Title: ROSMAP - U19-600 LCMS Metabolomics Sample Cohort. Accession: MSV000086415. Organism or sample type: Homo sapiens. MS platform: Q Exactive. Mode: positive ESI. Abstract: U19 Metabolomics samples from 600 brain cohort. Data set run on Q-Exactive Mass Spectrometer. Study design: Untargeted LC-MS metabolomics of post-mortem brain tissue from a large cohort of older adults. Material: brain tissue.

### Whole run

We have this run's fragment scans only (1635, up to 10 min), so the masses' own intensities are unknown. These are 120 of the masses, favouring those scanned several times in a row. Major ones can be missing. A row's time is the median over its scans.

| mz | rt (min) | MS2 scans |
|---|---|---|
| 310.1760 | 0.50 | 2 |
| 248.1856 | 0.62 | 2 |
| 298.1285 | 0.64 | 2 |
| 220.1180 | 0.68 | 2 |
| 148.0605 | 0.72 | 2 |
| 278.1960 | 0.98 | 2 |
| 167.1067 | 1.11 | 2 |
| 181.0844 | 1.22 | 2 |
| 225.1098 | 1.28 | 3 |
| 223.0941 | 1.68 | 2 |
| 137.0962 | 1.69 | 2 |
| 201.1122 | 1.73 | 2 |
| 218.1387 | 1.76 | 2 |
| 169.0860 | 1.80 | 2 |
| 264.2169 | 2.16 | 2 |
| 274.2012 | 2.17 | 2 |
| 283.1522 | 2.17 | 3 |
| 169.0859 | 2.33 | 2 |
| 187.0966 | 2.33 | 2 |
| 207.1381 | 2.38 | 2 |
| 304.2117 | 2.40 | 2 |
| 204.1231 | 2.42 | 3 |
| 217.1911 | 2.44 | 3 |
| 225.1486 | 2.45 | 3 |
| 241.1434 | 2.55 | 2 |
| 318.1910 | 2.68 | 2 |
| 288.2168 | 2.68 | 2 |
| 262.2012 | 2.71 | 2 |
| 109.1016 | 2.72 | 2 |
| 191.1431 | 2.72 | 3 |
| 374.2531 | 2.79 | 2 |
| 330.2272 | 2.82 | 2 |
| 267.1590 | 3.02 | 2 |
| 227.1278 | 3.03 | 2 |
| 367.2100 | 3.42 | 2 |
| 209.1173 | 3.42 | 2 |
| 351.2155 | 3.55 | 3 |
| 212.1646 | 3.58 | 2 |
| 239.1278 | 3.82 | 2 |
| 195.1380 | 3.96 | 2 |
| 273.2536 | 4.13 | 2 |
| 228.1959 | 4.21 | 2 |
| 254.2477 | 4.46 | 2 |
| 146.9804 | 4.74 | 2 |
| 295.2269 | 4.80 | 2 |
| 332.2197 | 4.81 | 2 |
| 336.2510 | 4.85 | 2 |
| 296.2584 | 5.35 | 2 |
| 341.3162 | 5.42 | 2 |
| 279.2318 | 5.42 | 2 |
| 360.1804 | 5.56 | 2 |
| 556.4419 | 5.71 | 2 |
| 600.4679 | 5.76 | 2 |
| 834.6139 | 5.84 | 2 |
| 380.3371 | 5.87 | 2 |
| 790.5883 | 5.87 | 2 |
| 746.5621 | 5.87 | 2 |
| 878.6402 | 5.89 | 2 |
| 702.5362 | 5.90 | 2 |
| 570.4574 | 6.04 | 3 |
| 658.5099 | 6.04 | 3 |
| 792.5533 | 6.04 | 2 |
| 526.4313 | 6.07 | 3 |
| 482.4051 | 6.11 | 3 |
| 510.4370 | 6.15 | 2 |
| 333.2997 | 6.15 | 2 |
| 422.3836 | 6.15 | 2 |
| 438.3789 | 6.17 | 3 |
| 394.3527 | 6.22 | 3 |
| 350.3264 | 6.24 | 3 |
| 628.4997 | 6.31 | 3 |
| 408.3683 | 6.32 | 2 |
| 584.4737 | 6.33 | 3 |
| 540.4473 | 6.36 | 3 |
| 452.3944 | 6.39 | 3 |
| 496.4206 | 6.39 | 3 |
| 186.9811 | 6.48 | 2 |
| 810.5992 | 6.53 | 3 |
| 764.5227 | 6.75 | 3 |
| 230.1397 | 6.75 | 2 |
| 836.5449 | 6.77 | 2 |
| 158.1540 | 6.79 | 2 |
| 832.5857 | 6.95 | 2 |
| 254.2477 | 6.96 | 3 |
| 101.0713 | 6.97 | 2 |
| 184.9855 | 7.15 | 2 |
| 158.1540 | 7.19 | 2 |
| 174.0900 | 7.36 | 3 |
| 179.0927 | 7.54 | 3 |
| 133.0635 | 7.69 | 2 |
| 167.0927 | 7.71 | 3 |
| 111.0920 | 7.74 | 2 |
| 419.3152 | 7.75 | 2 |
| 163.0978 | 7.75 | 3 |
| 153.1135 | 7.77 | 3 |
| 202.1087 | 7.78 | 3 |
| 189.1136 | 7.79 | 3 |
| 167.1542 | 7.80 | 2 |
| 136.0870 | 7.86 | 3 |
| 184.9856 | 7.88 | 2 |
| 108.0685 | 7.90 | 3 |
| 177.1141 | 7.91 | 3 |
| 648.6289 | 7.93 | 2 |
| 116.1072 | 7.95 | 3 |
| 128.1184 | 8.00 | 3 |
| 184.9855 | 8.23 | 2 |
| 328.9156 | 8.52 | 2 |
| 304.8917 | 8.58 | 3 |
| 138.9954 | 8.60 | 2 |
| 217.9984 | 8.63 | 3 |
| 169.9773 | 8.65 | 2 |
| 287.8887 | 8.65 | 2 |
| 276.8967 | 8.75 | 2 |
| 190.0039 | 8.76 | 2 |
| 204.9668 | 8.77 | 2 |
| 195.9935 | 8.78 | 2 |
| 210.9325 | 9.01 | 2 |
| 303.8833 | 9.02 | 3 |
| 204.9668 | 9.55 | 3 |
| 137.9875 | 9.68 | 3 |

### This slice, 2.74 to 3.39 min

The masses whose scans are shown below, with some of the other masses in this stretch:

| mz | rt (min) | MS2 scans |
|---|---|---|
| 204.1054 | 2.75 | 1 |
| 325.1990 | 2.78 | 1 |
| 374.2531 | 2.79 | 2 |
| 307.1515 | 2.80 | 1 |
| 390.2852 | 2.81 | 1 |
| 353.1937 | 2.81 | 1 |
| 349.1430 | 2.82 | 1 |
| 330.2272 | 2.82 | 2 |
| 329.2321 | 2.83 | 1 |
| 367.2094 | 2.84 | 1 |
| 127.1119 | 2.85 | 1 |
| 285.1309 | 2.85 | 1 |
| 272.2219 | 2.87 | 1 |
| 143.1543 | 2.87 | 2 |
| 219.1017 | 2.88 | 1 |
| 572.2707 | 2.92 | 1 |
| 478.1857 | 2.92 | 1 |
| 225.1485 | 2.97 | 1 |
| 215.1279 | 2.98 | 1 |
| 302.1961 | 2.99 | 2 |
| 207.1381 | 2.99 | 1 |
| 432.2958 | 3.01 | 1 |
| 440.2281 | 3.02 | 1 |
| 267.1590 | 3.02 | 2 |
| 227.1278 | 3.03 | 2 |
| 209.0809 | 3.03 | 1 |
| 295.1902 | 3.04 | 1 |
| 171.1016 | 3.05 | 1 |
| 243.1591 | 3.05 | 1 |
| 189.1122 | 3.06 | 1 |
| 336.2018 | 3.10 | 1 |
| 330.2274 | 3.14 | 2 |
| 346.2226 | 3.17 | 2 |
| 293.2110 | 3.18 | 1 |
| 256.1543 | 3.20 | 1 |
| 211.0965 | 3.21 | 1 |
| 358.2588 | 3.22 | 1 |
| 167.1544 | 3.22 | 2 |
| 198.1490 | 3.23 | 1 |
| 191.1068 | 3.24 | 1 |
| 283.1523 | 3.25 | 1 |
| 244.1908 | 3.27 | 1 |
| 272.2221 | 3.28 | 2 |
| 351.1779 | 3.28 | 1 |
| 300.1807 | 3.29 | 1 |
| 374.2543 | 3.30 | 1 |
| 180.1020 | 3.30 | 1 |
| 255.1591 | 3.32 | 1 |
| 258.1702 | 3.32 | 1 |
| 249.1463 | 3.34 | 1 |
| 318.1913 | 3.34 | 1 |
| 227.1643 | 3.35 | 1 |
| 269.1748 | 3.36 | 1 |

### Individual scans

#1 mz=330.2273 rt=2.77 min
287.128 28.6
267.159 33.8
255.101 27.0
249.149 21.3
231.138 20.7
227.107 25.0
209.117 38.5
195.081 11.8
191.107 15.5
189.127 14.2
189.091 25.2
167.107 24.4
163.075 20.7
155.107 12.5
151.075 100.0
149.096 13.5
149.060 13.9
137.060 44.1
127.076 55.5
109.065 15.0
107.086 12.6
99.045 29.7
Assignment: C17H32NO5+; most likely C17H28O5 as [M+NH4]+. No structure assigned. This scan alone may not settle the call.
Peak assignments: 99.045: C5H7O2+ | 107.086: C8H11+ | 109.065: C7H9O+ | 127.076: C7H11O2+ | 137.060: C8H9O2+ | 149.060: C9H9O2+ | 149.096: C10H13O+ | 151.075: C9H11O2+ | 155.107: C9H15O2+ | 163.075: C10H11O2+ | 167.107: C10H15O2+ | 231.138: C15H19O2+ | 249.149: C15H21O3+ | 267.159: C15H23O4+

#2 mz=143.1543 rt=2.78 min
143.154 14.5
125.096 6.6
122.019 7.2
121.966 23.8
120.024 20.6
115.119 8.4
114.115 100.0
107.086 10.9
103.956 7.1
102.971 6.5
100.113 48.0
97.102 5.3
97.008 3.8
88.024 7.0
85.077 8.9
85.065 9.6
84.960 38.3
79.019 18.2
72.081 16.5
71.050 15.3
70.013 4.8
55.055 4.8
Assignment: C8H19N2+; most likely C8H18N2 as [M+H]+. No structure assigned.
Peak assignments: 55.055: C4H7+ | 72.081: C4H10N+ | 85.077: C4H9N2+ | 97.102: C7H13+ | 100.113: C6H14N+ | 143.154: precursor

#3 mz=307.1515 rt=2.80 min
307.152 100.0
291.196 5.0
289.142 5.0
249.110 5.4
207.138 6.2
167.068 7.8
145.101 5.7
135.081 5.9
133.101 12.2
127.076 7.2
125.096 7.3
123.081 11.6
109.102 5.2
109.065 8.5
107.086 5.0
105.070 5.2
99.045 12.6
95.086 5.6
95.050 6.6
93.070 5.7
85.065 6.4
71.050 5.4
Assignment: C15H24NaO5+; most likely C15H24O5 as [M+Na]+. No structure assigned.
Peak assignments: 71.050: C4H7O+ | 85.065: C5H9O+ | 93.070: C7H9+ | 95.050: C6H7O+ | 95.086: C7H11+ | 99.045: C5H7O2+ | 105.070: C8H9+ | 107.086: C8H11+ | 109.065: C7H9O+ | 109.102: C8H13+ | 123.081: C8H11O+ | 125.096: C8H13O+ | 127.076: C7H11O2+ | 133.101: C10H13+ | 135.081: C9H11O+ | 145.101: C11H13+ | 167.068: C7H12NaO3+ | 207.138: C13H19O2+ | 249.110: C12H18NaO4+ | 289.142: C15H22NaO4+ | 307.152: precursor

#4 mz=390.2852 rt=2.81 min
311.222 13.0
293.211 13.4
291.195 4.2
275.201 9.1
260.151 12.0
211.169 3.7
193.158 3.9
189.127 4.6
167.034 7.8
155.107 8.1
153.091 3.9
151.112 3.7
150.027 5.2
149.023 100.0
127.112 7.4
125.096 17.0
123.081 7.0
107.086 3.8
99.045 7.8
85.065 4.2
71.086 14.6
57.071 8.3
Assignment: Tentative composition C20H40NO6+.
Peak assignments: 57.071: C4H9+ | 71.086: C5H11+ | 85.065: C5H9O+ | 99.045: C5H7O2+ | 123.081: C8H11O+ | 125.096: C8H13O+ | 127.112: C8H15O+ | 149.023: C8H5O3+ | 155.107: C9H15O2+ | 167.034: C8H7O4+ | 189.127: C13H17O+ | 260.151: C12H22NO5+ | 275.201: C18H27O2+ | 291.195: C18H27O3+ | 293.211: C18H29O3+ | 311.222: C18H31O4+

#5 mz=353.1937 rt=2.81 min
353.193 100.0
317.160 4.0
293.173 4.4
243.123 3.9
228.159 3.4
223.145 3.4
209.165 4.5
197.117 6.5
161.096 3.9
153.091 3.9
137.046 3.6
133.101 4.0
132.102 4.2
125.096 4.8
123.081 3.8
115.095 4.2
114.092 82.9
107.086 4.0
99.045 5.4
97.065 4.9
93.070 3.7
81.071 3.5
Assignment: Tentative composition C17H30NaO6+. This scan alone may not settle the call.

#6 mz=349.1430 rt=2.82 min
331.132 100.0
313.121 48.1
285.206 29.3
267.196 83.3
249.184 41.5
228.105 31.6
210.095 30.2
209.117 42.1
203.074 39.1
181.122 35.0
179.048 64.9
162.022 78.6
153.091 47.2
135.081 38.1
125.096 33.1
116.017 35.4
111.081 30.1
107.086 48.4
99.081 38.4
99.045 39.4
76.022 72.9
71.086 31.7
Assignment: C14H25N2O6S+; most likely C14H24N2O6S as [M+H]+. No structure assigned. This scan alone may not settle the call.
Peak assignments: 71.086: C5H11+ | 76.022: C2H6NS+ | 99.045: C5H7O2+ | 99.081: C6H11O+ | 107.086: C8H11+ | 111.081: C7H11O+ | 116.017: C4H6NOS+ | 125.096: C8H13O+ | 135.081: C9H11O+ | 153.091: C9H13O2+ | 162.022: C5H8NO3S+ | 179.048: C5H11N2O3S+ | 181.122: C11H17O2+ | 203.074: C9H15O3S+ | 209.117: C12H17O3+ | 210.095: C11H16NOS+ | 228.105: C11H18NO2S+

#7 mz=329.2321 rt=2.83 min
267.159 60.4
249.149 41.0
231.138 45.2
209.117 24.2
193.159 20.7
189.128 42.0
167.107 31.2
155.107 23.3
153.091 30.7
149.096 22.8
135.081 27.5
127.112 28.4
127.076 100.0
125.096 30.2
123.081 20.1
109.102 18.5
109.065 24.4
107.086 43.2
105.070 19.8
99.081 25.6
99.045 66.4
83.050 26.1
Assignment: C18H33O5+; most likely C18H32O5 as [M+H]+. No structure assigned.
Peak assignments: 83.050: C5H7O+ | 99.045: C5H7O2+ | 99.081: C6H11O+ | 105.070: C8H9+ | 107.086: C8H11+ | 109.065: C7H9O+ | 109.102: C8H13+ | 123.081: C8H11O+ | 125.096: C8H13O+ | 127.076: C7H11O2+ | 127.112: C8H15O+ | 135.081: C9H11O+ | 149.096: C10H13O+ | 153.091: C9H13O2+ | 155.107: C9H15O2+ | 167.107: C10H15O2+ | 193.159: C13H21O+ | 231.138: C15H19O2+ | 249.149: C15H21O3+ | 267.159: C15H23O4+

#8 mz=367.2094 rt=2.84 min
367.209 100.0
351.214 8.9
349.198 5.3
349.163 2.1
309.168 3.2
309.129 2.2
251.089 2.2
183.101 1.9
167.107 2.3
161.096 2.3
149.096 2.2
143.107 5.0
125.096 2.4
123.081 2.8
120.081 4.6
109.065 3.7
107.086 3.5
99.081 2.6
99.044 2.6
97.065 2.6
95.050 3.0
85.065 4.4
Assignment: Small ions: 149.096 C10H13O+, 143.107 C8H15O2+, 125.096 C8H13O+, 123.081 C8H11O+, 120.081 C8H10N+, 109.065 C7H9O+, 107.086 C8H11+, 99.081 C6H11O+, 99.044 C5H7O2+, 97.065 C6H9O+, 95.050 C6H7O+, 85.065 C5H9O+. Possible markers: 120.081 (phenylalanine immonium).

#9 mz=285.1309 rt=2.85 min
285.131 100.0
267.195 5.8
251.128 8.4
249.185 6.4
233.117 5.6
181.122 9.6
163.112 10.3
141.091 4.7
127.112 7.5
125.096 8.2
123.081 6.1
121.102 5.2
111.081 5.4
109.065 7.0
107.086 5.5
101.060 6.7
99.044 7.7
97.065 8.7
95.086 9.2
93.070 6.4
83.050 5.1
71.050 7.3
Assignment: C12H22NaO6+; most likely C12H22O6 as [M+Na]+. No structure assigned. This ion alone may not settle the call.
Peak assignments: 71.050: C4H7O+ | 83.050: C5H7O+ | 93.070: C7H9+ | 95.086: C7H11+ | 97.065: C6H9O+ | 99.044: C5H7O2+ | 101.060: C5H9O2+ | 107.086: C8H11+ | 109.065: C7H9O+ | 111.081: C7H11O+ | 121.102: C9H13+ | 123.081: C8H11O+ | 125.096: C8H13O+ | 127.112: C8H15O+ | 141.091: C8H13O2+ | 163.112: C11H15O+ | 181.122: C11H17O2+ | 285.131: precursor

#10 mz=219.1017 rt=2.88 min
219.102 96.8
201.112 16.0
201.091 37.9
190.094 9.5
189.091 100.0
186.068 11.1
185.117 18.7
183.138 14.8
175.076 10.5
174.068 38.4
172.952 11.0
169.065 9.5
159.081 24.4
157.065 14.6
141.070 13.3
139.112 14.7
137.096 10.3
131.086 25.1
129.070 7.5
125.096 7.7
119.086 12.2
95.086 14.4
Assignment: The ion is C13H15O3+.
Peak assignments: 95.086: C7H11+ | 119.086: C9H11+ | 129.070: C10H9+ | 131.086: C10H11+ | 137.096: C9H13O+ | 141.070: C11H9+ | 157.065: C11H9O+ | 159.081: C11H11O+ | 169.065: C12H9O+ | 174.068: C11H10O2+• | 175.076: C11H11O2+ | 186.068: C12H10O2+• | 189.091: C12H13O2+ | 201.091: C13H13O2+ | 219.102: precursor

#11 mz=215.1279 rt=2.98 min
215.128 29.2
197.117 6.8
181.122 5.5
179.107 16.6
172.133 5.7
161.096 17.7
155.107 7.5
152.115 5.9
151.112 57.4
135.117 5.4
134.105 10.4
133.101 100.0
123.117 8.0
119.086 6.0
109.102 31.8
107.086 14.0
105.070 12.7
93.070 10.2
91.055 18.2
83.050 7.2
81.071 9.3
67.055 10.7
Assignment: Level 3: related to the [M+H]+ ion of Dodecanedioic acid, O=C(O)CCCCCCCCCCC(=O)O, with -CH4 (-16.0313 Da). (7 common, 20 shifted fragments) Formula C11H18O4, [M+H]+. The scaffold is a hypothesis.
Peak assignments: 67.055: C5H7+ | 81.071: C6H9+ | 83.050: C5H7O+ | 91.055: C7H7+ | 93.070: C7H9+ | 105.070: C8H9+ | 107.086: C8H11+ | 109.102: C8H13+ | 119.086: C9H11+ | 123.117: C9H15+ | 133.101: C10H13+ | 135.117: C10H15+ | 151.112: C10H15O+ | 161.096: C11H13O+ | 179.107: C11H15O2+ | 197.117: C11H17O3+ | 215.128: precursor

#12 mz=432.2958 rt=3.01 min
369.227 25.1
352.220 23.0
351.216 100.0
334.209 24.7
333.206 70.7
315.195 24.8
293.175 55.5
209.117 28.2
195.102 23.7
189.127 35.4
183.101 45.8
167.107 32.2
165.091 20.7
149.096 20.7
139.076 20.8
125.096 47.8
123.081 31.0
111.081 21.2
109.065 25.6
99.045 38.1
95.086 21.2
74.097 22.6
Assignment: Small ions: 149.096 C10H13O+, 125.096 C8H13O+, 123.081 C8H11O+, 111.081 C7H11O+, 109.065 C7H9O+, 99.045 C5H7O2+, 95.086 C7H11+.

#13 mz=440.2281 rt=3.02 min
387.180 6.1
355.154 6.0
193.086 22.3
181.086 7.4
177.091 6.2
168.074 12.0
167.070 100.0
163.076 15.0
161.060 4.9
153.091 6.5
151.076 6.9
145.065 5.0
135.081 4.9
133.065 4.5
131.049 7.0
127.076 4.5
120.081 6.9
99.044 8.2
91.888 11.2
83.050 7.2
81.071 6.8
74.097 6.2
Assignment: C22H34NO8+; most likely C22H30O8 as [M+NH4]+. No structure assigned.
Ranked candidates for C22H30O8 [M+NH4]+: 0.34 5,5'-Dimethoxysecoisolariciresinol, COc1cc(CC(CO)C(CO)Cc2cc(OC)c(O)c(OC)c2)cc(OC)c1O | 0.05 COc1cc(CC(O)C(O)CC(O)CCc2cc(OC)c(O)c(OC)c2)ccc1O | 0.61 something else
Peak assignments: 81.071: C6H9+ | 83.050: C5H7O+ | 99.044: C5H7O2+ | 127.076: C7H11O2+ | 131.049: C9H7O+ | 133.065: C9H9O+ | 135.081: C9H11O+ | 145.065: C10H9O+ | 151.076: C9H11O2+ | 153.091: C9H13O2+ | 161.060: C10H9O2+ | 163.076: C10H11O2+ | 167.070: C9H11O3+ | 177.091: C11H13O2+ | 181.086: C10H13O3+ | 193.086: C11H13O3+ | 355.154: C21H23O5+ | 387.180: C22H27O6+

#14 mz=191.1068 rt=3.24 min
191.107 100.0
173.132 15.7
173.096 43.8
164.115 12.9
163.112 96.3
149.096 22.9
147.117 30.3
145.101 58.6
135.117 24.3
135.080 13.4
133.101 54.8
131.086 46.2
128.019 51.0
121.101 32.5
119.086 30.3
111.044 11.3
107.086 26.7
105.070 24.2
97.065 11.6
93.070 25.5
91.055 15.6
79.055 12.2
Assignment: The ion is C12H15O2+.
Peak assignments: 79.055: C6H7+ | 91.055: C7H7+ | 93.070: C7H9+ | 97.065: C6H9O+ | 105.070: C8H9+ | 107.086: C8H11+ | 111.044: C6H7O2+ | 119.086: C9H11+ | 121.101: C9H13+ | 131.086: C10H11+ | 133.101: C10H13+ | 135.080: C9H11O+ | 135.117: C10H15+ | 145.101: C11H13+ | 147.117: C11H15+ | 149.096: C10H13O+ | 163.112: C11H15O+ | 173.096: C12H13O+ | 191.107: precursor

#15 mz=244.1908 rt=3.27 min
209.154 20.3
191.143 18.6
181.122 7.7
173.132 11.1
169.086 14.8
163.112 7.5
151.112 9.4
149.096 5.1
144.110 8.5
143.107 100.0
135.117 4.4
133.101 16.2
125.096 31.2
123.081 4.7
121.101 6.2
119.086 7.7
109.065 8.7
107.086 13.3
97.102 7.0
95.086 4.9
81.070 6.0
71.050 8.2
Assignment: C13H26NO3+; most likely C13H22O3 as [M+NH4]+. No structure assigned.
Peak assignments: 71.050: C4H7O+ | 81.070: C6H9+ | 95.086: C7H11+ | 97.102: C7H13+ | 107.086: C8H11+ | 109.065: C7H9O+ | 119.086: C9H11+ | 121.101: C9H13+ | 123.081: C8H11O+ | 125.096: C8H13O+ | 133.101: C10H13+ | 135.117: C10H15+ | 143.107: C8H15O2+ | 149.096: C10H13O+ | 151.112: C10H15O+ | 163.112: C11H15O+ | 173.132: C13H17+ | 181.122: C11H17O2+ | 191.143: C13H19O+ | 209.154: C13H21O2+

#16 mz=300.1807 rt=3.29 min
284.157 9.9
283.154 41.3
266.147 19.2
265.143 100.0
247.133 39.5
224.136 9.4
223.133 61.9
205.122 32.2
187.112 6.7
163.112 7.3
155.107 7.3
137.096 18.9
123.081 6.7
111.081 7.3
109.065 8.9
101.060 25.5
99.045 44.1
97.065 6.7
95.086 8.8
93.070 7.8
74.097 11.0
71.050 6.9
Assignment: C15H26NO5+; most likely C15H22O5 as [M+NH4]+. No structure assigned.
Peak assignments: 71.050: C4H7O+ | 93.070: C7H9+ | 95.086: C7H11+ | 97.065: C6H9O+ | 99.045: C5H7O2+ | 101.060: C5H9O2+ | 109.065: C7H9O+ | 111.081: C7H11O+ | 123.081: C8H11O+ | 137.096: C9H13O+ | 155.107: C9H15O2+ | 163.112: C11H15O+ | 187.112: C13H15O+ | 205.122: C13H17O2+ | 223.133: C13H19O3+ | 247.133: C15H19O3+ | 265.143: C15H21O4+ | 283.154: C15H23O5+

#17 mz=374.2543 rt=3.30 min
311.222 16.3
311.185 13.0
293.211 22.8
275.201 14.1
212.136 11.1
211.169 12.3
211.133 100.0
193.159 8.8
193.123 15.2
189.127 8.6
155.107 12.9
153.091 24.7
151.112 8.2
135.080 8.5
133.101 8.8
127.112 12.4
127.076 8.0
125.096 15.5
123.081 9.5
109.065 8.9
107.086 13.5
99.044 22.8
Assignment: C19H36NO6+; most likely C19H32O6 as [M+NH4]+. No structure assigned.
Peak assignments: 99.044: C5H7O2+ | 107.086: C8H11+ | 109.065: C7H9O+ | 123.081: C8H11O+ | 125.096: C8H13O+ | 127.076: C7H11O2+ | 127.112: C8H15O+ | 133.101: C10H13+ | 135.080: C9H11O+ | 151.112: C10H15O+ | 153.091: C9H13O2+ | 155.107: C9H15O2+ | 189.127: C13H17O+ | 193.123: C12H17O2+ | 193.159: C13H21O+ | 211.133: C12H19O3+ | 211.169: C13H23O2+ | 275.201: C18H27O2+ | 293.211: C18H29O3+ | 311.222: C18H31O4+

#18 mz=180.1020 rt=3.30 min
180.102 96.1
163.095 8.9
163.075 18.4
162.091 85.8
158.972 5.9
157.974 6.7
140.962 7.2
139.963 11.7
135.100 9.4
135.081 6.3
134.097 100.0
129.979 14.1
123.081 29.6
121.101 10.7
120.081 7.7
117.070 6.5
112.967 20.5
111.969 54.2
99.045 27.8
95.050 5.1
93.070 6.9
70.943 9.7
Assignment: C10H14NO2+; most likely C10H13NO2 as [M+H]+. No structure assigned.
Peak assignments: 93.070: C7H9+ | 95.050: C6H7O+ | 99.045: C5H7O2+ | 117.070: C9H9+ | 120.081: C8H10N+ | 121.101: C9H13+ | 123.081: C8H11O+ | 134.097: C9H12N+ | 135.081: C9H11O+ | 162.091: C10H12NO+ | 163.075: C10H11O2+ | 180.102: precursor

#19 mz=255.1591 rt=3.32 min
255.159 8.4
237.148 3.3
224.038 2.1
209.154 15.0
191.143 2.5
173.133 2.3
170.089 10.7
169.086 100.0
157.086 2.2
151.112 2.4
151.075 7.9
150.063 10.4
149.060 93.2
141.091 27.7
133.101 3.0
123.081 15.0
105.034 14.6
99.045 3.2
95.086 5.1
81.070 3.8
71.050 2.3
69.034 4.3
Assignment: The ion is C14H23O4+.
Peak assignments: 69.034: C4H5O+ | 95.086: C7H11+ | 105.034: C7H5O+ | 123.081: C8H11O+ | 141.091: C8H13O2+ | 151.075: C9H11O2+ | 169.086: C9H13O3+ | 209.154: C13H21O2+ | 255.159: precursor

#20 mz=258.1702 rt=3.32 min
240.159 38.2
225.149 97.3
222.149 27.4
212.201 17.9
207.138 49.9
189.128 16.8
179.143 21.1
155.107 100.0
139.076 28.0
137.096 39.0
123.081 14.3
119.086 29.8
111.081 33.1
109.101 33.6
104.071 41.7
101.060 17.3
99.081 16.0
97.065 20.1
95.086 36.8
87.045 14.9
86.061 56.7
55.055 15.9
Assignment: The ion is C13H24NO4+.
Peak assignments: 55.055: C4H7+ | 86.061: C4H8NO+ | 87.045: C4H7O2+ | 95.086: C7H11+ | 97.065: C6H9O+ | 99.081: C6H11O+ | 101.060: C5H9O2+ | 104.071: C4H10NO2+ | 109.101: C8H13+ | 111.081: C7H11O+ | 119.086: C9H11+ | 123.081: C8H11O+ | 137.096: C9H13O+ | 139.076: C8H11O2+ | 155.107: C9H15O2+ | 179.143: C12H19O+ | 222.149: C13H20NO2+

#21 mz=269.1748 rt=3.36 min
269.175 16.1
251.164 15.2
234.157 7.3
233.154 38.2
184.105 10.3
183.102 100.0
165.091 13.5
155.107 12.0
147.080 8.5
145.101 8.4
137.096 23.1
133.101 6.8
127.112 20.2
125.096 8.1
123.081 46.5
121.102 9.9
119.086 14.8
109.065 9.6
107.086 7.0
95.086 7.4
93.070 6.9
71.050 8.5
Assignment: The ion is C15H25O4+.
Peak assignments: 71.050: C4H7O+ | 93.070: C7H9+ | 95.086: C7H11+ | 107.086: C8H11+ | 109.065: C7H9O+ | 119.086: C9H11+ | 121.102: C9H13+ | 123.081: C8H11O+ | 125.096: C8H13O+ | 127.112: C8H15O+ | 133.101: C10H13+ | 137.096: C9H13O+ | 145.101: C11H13+ | 147.080: C10H11O+ | 155.107: C9H15O2+ | 165.091: C10H13O2+ | 183.102: C10H15O3+ | 233.154: C15H21O2+ | 251.164: C15H23O3+ | 269.175: precursor

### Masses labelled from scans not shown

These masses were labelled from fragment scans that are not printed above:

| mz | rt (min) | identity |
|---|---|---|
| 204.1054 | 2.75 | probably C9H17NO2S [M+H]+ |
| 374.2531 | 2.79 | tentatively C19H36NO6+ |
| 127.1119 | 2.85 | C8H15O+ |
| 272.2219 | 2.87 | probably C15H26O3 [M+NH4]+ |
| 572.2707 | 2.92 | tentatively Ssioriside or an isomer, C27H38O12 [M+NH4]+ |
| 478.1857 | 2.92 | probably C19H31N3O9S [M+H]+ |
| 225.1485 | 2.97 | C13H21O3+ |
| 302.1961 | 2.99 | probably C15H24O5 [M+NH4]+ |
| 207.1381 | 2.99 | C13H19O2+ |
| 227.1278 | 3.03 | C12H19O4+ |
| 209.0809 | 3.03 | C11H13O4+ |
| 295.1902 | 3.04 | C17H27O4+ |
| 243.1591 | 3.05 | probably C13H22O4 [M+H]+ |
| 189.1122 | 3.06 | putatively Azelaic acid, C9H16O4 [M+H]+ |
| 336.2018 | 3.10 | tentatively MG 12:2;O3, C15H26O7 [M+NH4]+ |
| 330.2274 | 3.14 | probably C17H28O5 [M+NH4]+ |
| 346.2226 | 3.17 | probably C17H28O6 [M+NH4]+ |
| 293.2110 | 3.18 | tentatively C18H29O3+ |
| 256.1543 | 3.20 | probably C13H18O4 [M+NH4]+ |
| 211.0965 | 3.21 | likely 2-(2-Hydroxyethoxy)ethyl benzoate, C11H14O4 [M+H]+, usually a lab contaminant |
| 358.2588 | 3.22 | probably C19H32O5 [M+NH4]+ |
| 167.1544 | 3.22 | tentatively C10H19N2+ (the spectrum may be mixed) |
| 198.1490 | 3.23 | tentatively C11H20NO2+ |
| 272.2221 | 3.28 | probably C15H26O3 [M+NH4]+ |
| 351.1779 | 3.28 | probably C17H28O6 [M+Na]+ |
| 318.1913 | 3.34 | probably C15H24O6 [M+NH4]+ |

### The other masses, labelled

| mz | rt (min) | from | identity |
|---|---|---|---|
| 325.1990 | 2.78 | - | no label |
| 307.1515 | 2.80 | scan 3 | probably C15H24O5 [M+Na]+ |
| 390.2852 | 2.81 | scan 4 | tentatively C20H40NO6+ |
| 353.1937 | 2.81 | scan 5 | tentatively C17H30NaO6+ |
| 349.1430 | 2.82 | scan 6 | probably C14H24N2O6S [M+H]+ |
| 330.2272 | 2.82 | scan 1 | probably C17H28O5 [M+NH4]+ |
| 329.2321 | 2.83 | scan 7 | probably C18H32O5 [M+H]+ |
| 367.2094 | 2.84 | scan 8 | no label |
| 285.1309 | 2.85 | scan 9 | probably C12H22O6 [M+Na]+ |
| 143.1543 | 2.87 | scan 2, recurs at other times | probably C8H18N2 [M+H]+ (perhaps background, or a peak's tail) |
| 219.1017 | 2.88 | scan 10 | C13H15O3+ |
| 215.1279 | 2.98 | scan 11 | probably C11H18O4 [M+H]+ |
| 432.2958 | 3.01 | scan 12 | no label |
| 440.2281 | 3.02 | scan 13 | probably C22H30O8 [M+NH4]+ |
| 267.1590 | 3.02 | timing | probably [M+H-H2O]+ of the molecule that gives 302.1961 (C15H24O5) |
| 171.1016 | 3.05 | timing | probably [M+H-H2O]+ of the molecule that gives 189.1122 (putatively Azelaic acid) |
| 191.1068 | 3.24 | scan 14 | C12H15O2+ |
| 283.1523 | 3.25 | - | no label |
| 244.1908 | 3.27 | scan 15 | probably C13H22O3 [M+NH4]+ |
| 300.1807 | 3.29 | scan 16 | probably C15H22O5 [M+NH4]+ |
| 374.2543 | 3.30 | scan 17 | probably C19H32O6 [M+NH4]+ |
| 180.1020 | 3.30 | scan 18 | probably C10H13NO2 [M+H]+ |
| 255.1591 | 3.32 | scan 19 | C14H23O4+ |
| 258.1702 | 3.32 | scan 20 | C13H24NO4+ |
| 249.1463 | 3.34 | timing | probably [M+Na]+ of the molecule that gives 244.1908 (C13H22O3) |
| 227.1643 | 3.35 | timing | probably [M+H]+ of the molecule that gives 244.1908 (C13H22O3) |
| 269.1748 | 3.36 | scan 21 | C15H25O4+ |

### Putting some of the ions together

- At 2.99 min, 2 masses probably come from one molecule, C15H24O5: 302.1961 [M+NH4]+ and 267.1590 [M+H-H2O]+.
- At 3.06 min, 2 masses probably come from one molecule, putatively Azelaic acid (C9H16O4): 189.1122 [M+H]+ and 171.1016 [M+H-H2O]+.
- At 3.27 min, 3 masses probably come from one molecule, C13H22O3: 244.1908 [M+NH4]+, 227.1643 [M+H]+ and 249.1463 [M+Na]+.